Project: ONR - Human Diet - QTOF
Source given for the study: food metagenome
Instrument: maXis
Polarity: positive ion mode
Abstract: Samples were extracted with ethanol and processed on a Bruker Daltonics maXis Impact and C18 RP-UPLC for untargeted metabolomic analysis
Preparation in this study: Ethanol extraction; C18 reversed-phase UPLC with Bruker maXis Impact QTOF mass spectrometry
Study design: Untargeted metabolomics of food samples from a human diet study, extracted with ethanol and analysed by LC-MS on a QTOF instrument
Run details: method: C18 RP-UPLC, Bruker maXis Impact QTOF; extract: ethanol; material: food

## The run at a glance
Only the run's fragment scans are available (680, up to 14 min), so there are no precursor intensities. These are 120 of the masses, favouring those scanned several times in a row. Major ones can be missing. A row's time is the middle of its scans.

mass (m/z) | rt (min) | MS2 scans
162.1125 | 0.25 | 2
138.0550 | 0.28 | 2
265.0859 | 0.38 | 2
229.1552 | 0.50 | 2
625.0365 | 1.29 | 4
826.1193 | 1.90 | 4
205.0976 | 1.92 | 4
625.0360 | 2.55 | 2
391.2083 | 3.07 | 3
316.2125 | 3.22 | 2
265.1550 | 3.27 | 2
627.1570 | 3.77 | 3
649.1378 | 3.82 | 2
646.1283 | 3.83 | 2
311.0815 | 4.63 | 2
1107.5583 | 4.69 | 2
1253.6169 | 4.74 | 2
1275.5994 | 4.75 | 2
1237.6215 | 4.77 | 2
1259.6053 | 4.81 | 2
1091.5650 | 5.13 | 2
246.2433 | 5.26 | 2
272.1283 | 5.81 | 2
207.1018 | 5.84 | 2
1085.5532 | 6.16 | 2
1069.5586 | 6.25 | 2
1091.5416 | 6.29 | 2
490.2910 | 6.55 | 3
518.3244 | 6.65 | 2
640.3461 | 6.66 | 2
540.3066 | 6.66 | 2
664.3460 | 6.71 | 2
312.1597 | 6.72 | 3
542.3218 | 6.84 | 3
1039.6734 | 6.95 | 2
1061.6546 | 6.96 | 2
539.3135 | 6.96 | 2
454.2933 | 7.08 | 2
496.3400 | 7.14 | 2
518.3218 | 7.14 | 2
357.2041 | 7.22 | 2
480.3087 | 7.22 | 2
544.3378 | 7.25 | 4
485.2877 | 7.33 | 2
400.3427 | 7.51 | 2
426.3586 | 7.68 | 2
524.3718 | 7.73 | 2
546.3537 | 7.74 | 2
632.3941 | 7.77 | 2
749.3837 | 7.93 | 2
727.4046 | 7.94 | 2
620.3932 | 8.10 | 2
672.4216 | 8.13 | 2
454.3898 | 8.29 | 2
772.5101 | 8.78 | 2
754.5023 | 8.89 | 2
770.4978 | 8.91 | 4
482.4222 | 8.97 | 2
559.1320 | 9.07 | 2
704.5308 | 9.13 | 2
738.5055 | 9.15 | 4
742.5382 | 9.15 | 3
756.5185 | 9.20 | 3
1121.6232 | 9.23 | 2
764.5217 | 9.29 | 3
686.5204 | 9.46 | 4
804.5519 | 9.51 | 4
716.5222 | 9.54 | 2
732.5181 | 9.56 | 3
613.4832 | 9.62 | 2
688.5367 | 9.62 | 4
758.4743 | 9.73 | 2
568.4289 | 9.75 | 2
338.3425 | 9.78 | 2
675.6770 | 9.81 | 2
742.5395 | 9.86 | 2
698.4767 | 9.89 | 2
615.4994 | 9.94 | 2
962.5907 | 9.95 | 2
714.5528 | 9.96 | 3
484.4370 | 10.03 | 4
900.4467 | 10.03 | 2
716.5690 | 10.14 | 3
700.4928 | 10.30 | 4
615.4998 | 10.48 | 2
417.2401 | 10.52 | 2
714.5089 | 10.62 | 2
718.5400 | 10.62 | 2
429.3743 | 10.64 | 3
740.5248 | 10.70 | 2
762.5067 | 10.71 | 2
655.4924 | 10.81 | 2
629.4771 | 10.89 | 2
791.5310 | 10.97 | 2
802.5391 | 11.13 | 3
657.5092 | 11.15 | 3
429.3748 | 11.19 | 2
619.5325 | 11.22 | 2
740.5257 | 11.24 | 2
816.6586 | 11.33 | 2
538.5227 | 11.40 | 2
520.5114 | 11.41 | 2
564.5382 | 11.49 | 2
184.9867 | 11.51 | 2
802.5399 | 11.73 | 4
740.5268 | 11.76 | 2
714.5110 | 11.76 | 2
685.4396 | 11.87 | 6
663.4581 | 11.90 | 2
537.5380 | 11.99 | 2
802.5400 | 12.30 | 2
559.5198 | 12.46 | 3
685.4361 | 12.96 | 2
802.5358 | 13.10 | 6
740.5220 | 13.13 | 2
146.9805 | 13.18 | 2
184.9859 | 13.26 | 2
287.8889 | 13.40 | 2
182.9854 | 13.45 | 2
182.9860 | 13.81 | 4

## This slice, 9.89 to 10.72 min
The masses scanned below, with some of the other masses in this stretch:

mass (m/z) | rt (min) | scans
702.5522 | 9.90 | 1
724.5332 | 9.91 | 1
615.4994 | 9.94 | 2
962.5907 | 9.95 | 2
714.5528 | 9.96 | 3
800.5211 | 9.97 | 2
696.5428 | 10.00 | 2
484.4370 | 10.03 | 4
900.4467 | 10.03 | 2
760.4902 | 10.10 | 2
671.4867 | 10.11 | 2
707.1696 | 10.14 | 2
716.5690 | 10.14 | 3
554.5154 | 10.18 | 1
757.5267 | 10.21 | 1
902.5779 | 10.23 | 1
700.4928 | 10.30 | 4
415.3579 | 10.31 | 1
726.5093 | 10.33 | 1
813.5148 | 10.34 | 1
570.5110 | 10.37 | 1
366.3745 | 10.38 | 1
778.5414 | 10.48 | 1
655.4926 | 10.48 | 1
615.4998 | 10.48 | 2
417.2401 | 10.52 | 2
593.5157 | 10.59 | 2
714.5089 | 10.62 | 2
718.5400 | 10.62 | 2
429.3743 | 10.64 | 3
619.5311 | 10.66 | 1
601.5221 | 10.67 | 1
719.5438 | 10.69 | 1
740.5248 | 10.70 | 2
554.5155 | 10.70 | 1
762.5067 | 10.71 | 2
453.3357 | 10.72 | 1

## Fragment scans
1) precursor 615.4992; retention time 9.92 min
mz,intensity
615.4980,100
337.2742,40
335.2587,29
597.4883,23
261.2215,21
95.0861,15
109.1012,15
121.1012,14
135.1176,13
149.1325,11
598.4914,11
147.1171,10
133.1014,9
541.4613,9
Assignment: Tentative composition C39H67O5+.
Peaks: 95.0861 C7H11+; 109.1012 C8H13+; 121.1012 C9H13+; 133.1014 C10H13+; 135.1176 C10H15+; 147.1171 C11H15+; 149.1325 C11H17+; 261.2215 C18H29O+; 335.2587 C21H35O3+; 337.2742 C21H37O3+; 541.4613 C36H61O3+ (loss of C3H6O2); 597.4883 C39H65O4+ (loss of H2O); 615.4980 C39H67O5+ (precursor)

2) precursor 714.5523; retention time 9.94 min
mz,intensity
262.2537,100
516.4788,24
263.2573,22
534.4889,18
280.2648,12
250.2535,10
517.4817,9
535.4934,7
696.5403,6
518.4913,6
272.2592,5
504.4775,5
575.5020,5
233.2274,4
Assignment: Tentatively the lipid HexCer 34:2;O3 (C40H75NO9, [M+H]+). Confidence 0.53.
Peaks: 233.2274 C17H29+; 250.2535 C17H32N+; 262.2537 C18H32N+; 272.2592 C16H34NO2+; 280.2648 C18H34NO+; 504.4775 C33H62NO2+; 516.4788 C34H62NO2+; 534.4889 C34H64NO3+; 696.5403 C40H74NO8+ (loss of H2O)

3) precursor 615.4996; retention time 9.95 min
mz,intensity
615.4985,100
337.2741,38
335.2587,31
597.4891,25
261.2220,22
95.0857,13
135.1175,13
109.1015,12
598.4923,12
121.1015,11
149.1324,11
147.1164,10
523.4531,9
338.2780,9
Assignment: Tentative composition C39H67O5+.
Peaks: 95.0857 C7H11+; 109.1015 C8H13+; 121.1015 C9H13+; 135.1175 C10H15+; 147.1164 C11H15+; 149.1324 C11H17+; 261.2220 C18H29O+; 335.2587 C21H35O3+; 337.2741 C21H37O3+; 523.4531 C36H59O2+ (loss of C3H8O3); 597.4891 C39H65O4+ (loss of H2O); 615.4985 C39H67O5+ (precursor)

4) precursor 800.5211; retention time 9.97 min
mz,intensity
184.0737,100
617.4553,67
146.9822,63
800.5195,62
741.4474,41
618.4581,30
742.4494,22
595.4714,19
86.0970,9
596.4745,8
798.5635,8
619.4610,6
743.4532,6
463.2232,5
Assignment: Composition C44H76NNaO8P+; not identified further. Confidence 0.98. Likely class: Glycerophospholipids.
Peaks: 86.0970 C5H12N+; 146.9822 C2H5NaO4P+; 463.2232 C23H37NaO6P+; 741.4474 C41H67NaO8P+ (loss of C3H9N); 800.5195 C44H76NNaO8P+ (precursor)

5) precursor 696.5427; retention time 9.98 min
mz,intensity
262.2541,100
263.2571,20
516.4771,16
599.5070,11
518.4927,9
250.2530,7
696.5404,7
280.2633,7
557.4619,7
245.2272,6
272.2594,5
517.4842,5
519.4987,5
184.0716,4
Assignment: Elutes with scan 2, and the two masses fit one molecule, C40H75NO9, as [M+H]+ there and [M+H-H2O]+ here. So this ion is probably C40H74NO8+.
Peaks: 245.2272 C18H29+; 250.2530 C17H32N+; 262.2541 C18H32N+; 272.2594 C16H34NO2+; 280.2633 C18H34NO+; 516.4771 C34H62NO2+; 517.4842 C31H65O5+; 518.4927 C34H64NO2+; 696.5404 C40H74NO8+ (precursor)

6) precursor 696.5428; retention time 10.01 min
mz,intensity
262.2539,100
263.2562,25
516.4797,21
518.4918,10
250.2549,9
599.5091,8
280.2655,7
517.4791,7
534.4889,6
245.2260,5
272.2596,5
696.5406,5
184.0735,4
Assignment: Elutes with scan 2, and together they fit one molecule, C40H75NO9, as [M+H]+ there and [M+H-H2O]+ here. The ion is then C40H74NO8+.
Peaks: 245.2260 C18H29+; 262.2539 C18H32N+; 272.2596 C16H34NO2+; 516.4797 C34H62NO2+; 517.4791 C38H61+; 534.4889 C34H64NO3+; 696.5406 C40H74NO8+ (precursor)

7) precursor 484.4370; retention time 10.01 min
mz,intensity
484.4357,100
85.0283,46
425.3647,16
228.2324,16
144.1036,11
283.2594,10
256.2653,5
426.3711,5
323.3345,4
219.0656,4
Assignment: CAR 22:0, C29H57NO4, [M+H]+; acylcarnitine by its class-specific fragments. The spectrum gives chain length, not branching or attachment site.
Peaks: 85.0283 C4H5O2+; 228.2324 C14H30NO+; 425.3647 C26H49O4+ (loss of C3H9N); 484.4357 C29H58NO4+ (precursor)

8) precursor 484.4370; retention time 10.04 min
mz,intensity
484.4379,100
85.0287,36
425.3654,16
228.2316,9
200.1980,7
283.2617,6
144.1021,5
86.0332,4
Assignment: [M+H]+ of CAR 22:0, C29H57NO4 (rule-based lipid annotation).
Peaks: 85.0287 C4H5O2+; 144.1021 C7H14NO2+; 484.4379 C29H58NO4+ (precursor)

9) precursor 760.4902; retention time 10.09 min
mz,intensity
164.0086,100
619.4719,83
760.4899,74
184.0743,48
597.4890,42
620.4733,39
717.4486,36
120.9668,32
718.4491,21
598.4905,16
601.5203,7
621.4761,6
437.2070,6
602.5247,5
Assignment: Composition C41H72NNaO8P+; not identified further. Confidence 0.98.
Peaks: 164.0086 C2H8NNaO4P+; 437.2070 C21H35NaO6P+; 597.4890 C39H65O4+; 601.5203 C39H69O4+; 717.4486 C39H67NaO8P+ (loss of C2H5N); 760.4899 C41H72NNaO8P+ (precursor)

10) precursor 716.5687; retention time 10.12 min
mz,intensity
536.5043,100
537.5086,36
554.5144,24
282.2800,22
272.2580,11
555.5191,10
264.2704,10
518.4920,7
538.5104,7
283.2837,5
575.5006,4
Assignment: C40H78NO9+; most likely C40H77NO9 as [M+H]+. No structure assigned. Confidence 0.99. Likely class: Sphingolipids.
Peaks: 272.2580 C16H34NO2+; 282.2800 C18H36NO+; 536.5043 C34H66NO3+; 554.5144 C34H68NO4+

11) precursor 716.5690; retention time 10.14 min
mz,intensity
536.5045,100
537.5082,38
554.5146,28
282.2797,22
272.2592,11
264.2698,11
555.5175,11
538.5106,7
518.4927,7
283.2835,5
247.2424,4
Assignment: C40H78NO9+; most likely C40H77NO9 as [M+H]+. No structure assigned. Confidence 0.99.
Peaks: 247.2424 C18H31+; 264.2698 C18H34N+; 272.2592 C16H34NO2+; 282.2797 C18H36NO+; 518.4927 C34H64NO2+; 536.5045 C34H66NO3+; 554.5146 C34H68NO4+

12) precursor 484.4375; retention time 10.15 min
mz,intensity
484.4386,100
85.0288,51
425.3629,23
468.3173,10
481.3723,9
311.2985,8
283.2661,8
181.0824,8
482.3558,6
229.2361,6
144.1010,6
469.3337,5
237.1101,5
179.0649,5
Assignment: Level 3: CAR 22:0 | C29H57NO4 | [M+H]+. Branching and the place of the chain on the backbone are not determined.
Peaks: 85.0288 C4H5O2+; 425.3629 C26H49O4+ (loss of C3H9N); 484.4386 C29H58NO4+ (precursor)

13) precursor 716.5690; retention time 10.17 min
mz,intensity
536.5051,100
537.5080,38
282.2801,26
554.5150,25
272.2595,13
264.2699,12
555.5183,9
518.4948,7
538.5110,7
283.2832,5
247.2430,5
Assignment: C40H78NO9+; most likely C40H77NO9 as [M+H]+. No structure assigned. Confidence 0.99.
Peaks: 247.2430 C18H31+; 264.2699 C18H34N+; 272.2595 C16H34NO2+; 282.2801 C18H36NO+; 518.4948 C34H64NO2+; 536.5051 C34H66NO3+; 554.5150 C34H68NO4+

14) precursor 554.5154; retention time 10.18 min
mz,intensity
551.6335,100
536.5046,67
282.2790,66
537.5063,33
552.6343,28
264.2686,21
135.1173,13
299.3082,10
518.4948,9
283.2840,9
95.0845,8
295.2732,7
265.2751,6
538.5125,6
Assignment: Composition C34H68NO4+; not identified further.

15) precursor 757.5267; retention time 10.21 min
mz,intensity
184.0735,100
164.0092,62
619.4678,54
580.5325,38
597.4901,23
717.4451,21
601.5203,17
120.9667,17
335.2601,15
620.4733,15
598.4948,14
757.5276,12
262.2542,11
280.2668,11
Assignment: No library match. No confident formula.

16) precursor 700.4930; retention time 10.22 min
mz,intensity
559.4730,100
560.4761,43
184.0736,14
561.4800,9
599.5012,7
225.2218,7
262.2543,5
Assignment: Composition C38H71NO8P+; not identified further. Confidence 1.00. Likely class: Glycerophospholipids.
Peaks: 184.0736 C5H15NO4P+; 225.2218 C15H29O+; 262.2543 C18H32N+; 559.4730 C36H63O4+

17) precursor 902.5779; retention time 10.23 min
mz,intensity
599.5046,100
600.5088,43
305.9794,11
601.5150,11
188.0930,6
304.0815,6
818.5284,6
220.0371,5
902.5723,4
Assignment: C47H85NO13P+; most likely C47H84NO13P as [M+H]+. No structure assigned. Confidence 0.96. Likely class: Glycerophospholipids.
Candidates for C47H84NO13P [M+H]+, with the chance of each: 22% CCCCCC=CCC=CCCCCCCCC(=O)OCC(COP(=O)(O)OCCNCC1(O)OCC(O)C(O)C1O)OC(=O)CCCCCCCC=CCC=CCCCCC (in silico); 78% not listed
Peaks: 188.0930 C8H14NO4+; 220.0371 C7H11NO5P+; 304.0815 C15H14NO6+; 599.5046 C39H67O4+; 902.5723 C47H85NO13P+ (precursor)

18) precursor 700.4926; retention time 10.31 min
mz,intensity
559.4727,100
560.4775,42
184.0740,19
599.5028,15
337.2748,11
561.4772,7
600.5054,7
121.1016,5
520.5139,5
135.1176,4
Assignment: Composition C38H71NO8P+; not identified further. Confidence 1.00. Likely class: Glycerophospholipids.
Peaks: 121.1016 C9H13+; 135.1176 C10H15+; 184.0740 C5H15NO4P+; 337.2748 C21H37O3+; 559.4727 C36H63O4+

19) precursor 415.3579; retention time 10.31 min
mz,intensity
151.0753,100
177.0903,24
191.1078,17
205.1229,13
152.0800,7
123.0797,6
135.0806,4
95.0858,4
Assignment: Tentative composition C28H47O2+. Confidence 0.87. Likely class: Prenol lipids.
Candidates for C28H46O2 [M+H]+, with the chance of each: 28% CC(C)=CCCC(C)CCCC(C)CCCC1(C)CCc2cc(O)c(C)c(C)c2O1; 13% CC(C)=CCCC(C)CCCC(C)CCCC1(C)CCc2c(C)c(O)cc(C)c2O1; 59% not listed
Peaks: 95.0858 C7H11+; 135.0806 C9H11O+; 151.0753 C9H11O2+; 191.1078 C12H15O2+; 205.1229 C13H17O2+

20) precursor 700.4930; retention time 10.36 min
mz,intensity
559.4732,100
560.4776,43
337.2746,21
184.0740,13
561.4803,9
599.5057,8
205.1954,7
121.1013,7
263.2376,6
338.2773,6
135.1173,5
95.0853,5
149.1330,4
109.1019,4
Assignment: Composition C38H71NO8P+; not identified further. Confidence 1.00. Likely class: Glycerophospholipids.
Peaks: 95.0853 C7H11+; 109.1019 C8H13+; 121.1013 C9H13+; 135.1173 C10H15+; 149.1330 C11H17+; 184.0740 C5H15NO4P+; 205.1954 C15H25+; 263.2376 C18H31O+; 337.2746 C21H37O3+; 559.4732 C36H63O4+

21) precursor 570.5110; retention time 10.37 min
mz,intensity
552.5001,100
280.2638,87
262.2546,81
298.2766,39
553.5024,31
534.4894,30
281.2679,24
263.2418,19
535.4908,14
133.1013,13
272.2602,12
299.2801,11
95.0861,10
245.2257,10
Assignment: C34H68NO5+; most likely C34H67NO5 as [M+H]+. No structure assigned. Confidence 0.98.
Peaks: 95.0861 C7H11+; 133.1013 C10H13+; 280.2638 C18H34NO+; 534.4894 C34H64NO3+ (loss of 2 H2O); 552.5001 C34H66NO4+ (loss of H2O)

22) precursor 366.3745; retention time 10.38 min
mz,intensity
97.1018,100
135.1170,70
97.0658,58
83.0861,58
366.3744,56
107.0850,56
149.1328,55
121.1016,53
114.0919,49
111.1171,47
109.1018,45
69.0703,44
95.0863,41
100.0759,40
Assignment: Tentatively the lipid FA 24:1 amide (C24H47NO, [M+H]+). Confidence 0.53.
Peaks: 69.0703 C5H9+; 83.0861 C6H11+; 95.0863 C7H11+; 97.0658 C6H9O+; 97.1018 C7H13+; 100.0759 C5H10NO+; 107.0850 C8H11+; 109.1018 C8H13+; 111.1171 C8H15+; 114.0919 C6H12NO+; 121.1016 C9H13+; 135.1170 C10H15+; 149.1328 C11H17+; 366.3744 C24H48NO+ (precursor)

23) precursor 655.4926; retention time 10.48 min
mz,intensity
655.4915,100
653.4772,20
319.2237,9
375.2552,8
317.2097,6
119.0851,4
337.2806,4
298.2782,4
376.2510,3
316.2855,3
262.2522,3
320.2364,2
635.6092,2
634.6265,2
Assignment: Tentative composition C39H68NaO6+.

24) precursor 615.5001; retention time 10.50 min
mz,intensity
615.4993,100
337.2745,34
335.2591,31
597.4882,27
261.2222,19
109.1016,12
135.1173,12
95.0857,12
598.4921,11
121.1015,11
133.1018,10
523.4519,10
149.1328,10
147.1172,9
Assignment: Composition C39H67O5+; not identified further. Confidence 1.00.
Peaks: 95.0857 C7H11+; 109.1016 C8H13+; 121.1015 C9H13+; 133.1018 C10H13+; 135.1173 C10H15+; 147.1172 C11H15+; 149.1328 C11H17+; 261.2222 C18H29O+; 335.2591 C21H35O3+; 337.2745 C21H37O3+; 523.4519 C36H59O2+ (loss of C3H8O3); 597.4882 C39H65O4+ (loss of H2O); 615.4993 C39H67O5+ (precursor)

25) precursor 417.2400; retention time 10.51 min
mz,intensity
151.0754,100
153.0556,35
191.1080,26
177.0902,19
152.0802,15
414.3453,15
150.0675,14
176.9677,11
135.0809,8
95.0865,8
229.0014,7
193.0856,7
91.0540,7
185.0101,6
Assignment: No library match. No confident formula. Small ions: 135.0809 C9H11O+, 91.0540 C7H7+.

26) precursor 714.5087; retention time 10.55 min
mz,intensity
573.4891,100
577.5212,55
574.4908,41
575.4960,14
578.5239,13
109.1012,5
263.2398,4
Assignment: [M+H]+ of PE 34:3, C39H72NO8P (rule-based lipid annotation).
Peaks: 109.1012 C8H13+; 573.4891 C37H65O4+; 577.5212 C37H69O4+

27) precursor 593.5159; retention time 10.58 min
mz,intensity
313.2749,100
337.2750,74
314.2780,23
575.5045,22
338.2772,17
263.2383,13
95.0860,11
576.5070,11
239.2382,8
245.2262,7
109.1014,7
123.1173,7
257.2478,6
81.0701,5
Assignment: C37H69O5+; most likely C37H68O5 as [M+H]+. No structure assigned. Confidence 1.00. Likely class: Glycerolipids.
Peaks: 81.0701 C6H9+; 95.0860 C7H11+; 109.1014 C8H13+; 123.1173 C9H15+; 239.2382 C16H31O+; 245.2262 C18H29+; 257.2478 C16H33O2+; 263.2383 C18H31O+; 313.2749 C19H37O3+; 337.2750 C21H37O3+; 575.5045 C37H67O4+ (loss of H2O)

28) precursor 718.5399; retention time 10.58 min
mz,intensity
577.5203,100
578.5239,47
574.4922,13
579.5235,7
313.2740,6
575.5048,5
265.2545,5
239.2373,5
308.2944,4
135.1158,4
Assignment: [M+H]+ of PE 34:1, C39H76NO8P (rule-based lipid annotation).
Peaks: 239.2373 C16H31O+; 308.2944 C20H38NO+; 313.2740 C19H37O3+; 575.5048 C37H67O4+; 577.5203 C37H69O4+

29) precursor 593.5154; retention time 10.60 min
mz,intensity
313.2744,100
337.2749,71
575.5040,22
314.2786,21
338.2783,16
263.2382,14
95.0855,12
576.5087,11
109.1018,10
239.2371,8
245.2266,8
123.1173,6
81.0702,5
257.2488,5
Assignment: C37H69O5+; most likely C37H68O5 as [M+H]+. No structure assigned. Confidence 1.00.
Peaks: 81.0702 C6H9+; 95.0855 C7H11+; 109.1018 C8H13+; 123.1173 C9H15+; 239.2371 C16H31O+; 245.2266 C18H29+; 257.2488 C16H33O2+; 263.2382 C18H31O+; 313.2744 C19H37O3+; 337.2749 C21H37O3+; 575.5040 C37H67O4+ (loss of H2O)

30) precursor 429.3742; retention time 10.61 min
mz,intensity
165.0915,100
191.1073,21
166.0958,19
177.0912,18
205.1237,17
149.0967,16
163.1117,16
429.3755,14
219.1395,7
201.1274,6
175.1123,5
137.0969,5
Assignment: Composition C29H49O2+; not identified further. Confidence 0.99. Likely class: Prenol lipids.
Candidates, with the chance of each: 12% Cc1c(C)c2c(c(C)c1O)C=CC(C)(CCCC(C)CCCC(C)CCCC(C)C)O2 as [M+H]+; 9% Tocopherylquinone, CC1=C(C)C(=O)C(CCC(C)(O)CCCC(C)CCCC(C)CCCC(C)C)=C(C)C1=O as [M+H-H2O]+; 4% Cc1c(C)c2c(c(C)c1O)CCC(C)(CCCC(C)CCCC(C)CCCC(C)(C)O)O2 as [M+H-H2O]+; 3% 13-hydroxy-alpha-tocopherol, Cc1c(C)c2c(c(C)c1O)CCC(C)(CCCC(C)CCCC(C)CCCC(C)CO)O2 as [M+H-H2O]+; 72% not listed
Peaks: 137.0969 C9H13O+; 149.0967 C10H13O+; 163.1117 C11H15O+; 165.0915 C10H13O2+; 175.1123 C12H15O+; 177.0912 C11H13O2+; 191.1073 C12H15O2+; 201.1274 C14H17O+; 205.1237 C13H17O2+; 429.3755 C29H49O2+ (precursor)

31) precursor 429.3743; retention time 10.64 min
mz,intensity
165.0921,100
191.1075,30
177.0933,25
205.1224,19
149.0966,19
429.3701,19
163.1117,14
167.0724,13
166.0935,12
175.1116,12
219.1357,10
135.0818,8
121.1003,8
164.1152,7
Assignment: Composition C29H49O2+; not identified further. Confidence 0.98.
Candidates for C29H48O2 [M+H]+, with the chance of each: 26% Cc1c(C)c2c(c(C)c1O)CCC(C)(C=CCC(C)CCCC(C)CCCC(C)C)O2; 74% not listed
Peaks: 149.0966 C10H13O+; 163.1117 C11H15O+; 165.0921 C10H13O2+; 175.1116 C12H15O+; 191.1075 C12H15O2+; 205.1224 C13H17O2+; 429.3701 C29H49O2+ (precursor)

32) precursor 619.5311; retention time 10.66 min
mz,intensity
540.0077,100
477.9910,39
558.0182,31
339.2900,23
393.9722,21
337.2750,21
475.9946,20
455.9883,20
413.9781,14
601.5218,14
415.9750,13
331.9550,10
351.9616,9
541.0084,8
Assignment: Tentative composition C39H71O5+. Some main peaks are unassigned, so the spectrum may be mixed.

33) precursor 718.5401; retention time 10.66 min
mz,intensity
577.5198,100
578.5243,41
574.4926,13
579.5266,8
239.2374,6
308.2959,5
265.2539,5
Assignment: Lipid: PE 34:1 (C39H76NO8P, [M+H]+).
Peaks: 239.2374 C16H31O+; 265.2539 C18H33O+; 308.2959 C20H38NO+; 577.5198 C37H69O4+

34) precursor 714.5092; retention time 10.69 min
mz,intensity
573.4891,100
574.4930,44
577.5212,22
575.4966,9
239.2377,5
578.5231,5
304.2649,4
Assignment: phosphatidylethanolamine; PE 34:3; C39H72NO8P; [M+H]+.
Peaks: 239.2377 C16H31O+; 304.2649 C20H34NO+; 573.4891 C37H65O4+; 577.5212 C37H69O4+

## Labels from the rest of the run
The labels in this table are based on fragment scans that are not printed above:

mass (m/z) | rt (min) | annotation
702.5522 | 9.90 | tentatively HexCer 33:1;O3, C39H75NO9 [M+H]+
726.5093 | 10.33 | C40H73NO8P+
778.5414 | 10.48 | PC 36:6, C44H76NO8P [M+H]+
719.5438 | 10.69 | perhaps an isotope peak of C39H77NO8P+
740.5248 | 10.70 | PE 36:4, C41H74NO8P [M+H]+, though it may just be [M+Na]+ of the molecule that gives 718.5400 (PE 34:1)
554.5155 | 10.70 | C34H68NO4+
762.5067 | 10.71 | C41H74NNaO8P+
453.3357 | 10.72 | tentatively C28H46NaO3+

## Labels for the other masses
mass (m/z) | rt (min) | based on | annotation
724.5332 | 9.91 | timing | probably [M+Na]+ of the molecule that gives 702.5522 (tentatively HexCer 33:1;O3)
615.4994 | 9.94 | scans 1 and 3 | tentatively C39H67O5+
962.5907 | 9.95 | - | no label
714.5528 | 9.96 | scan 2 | tentatively HexCer 34:2;O3, C40H75NO9 [M+H]+
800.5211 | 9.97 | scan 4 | C44H76NNaO8P+
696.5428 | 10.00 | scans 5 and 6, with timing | probably [M+H-H2O]+ of the molecule that gives 714.5528 (tentatively HexCer 34:2;O3)
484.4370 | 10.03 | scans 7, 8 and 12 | CAR 22:0, C29H57NO4 [M+H]+
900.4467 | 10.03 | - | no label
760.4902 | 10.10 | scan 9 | C41H72NNaO8P+
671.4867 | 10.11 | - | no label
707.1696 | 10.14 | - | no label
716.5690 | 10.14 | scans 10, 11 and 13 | probably C40H77NO9 [M+H]+
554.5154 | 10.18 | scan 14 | probably C34H68NO4+
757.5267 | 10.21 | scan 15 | no label
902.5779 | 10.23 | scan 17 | probably C47H84NO13P [M+H]+
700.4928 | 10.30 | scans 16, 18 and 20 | C38H71NO8P+
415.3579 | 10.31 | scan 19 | tentatively C28H47O2+
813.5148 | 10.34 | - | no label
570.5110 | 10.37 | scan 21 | probably C34H67NO5 [M+H]+
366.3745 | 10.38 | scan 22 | tentatively FA 24:1 amide, C24H47NO [M+H]+, usually a lab contaminant
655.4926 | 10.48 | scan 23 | tentatively C39H68NaO6+
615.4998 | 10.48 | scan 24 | C39H67O5+
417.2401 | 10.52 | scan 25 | no label
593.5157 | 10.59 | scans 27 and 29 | probably C37H68O5 [M+H]+
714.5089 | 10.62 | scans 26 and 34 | PE 34:3, C39H72NO8P [M+H]+
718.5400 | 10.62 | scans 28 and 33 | PE 34:1, C39H76NO8P [M+H]+
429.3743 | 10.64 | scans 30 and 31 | C29H49O2+
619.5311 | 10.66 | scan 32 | tentatively C39H71O5+ (the spectrum may be mixed)
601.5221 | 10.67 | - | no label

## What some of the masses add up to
- At 9.90 min, 2 masses probably come from one molecule, tentatively HexCer 33:1;O3 (C39H75NO9): 702.5522 [M+H]+ and 724.5332 [M+Na]+.
- At 9.96 min, 2 masses probably come from one molecule, tentatively HexCer 34:2;O3 (C40H75NO9): 714.5528 [M+H]+ and 696.5428 [M+H-H2O]+.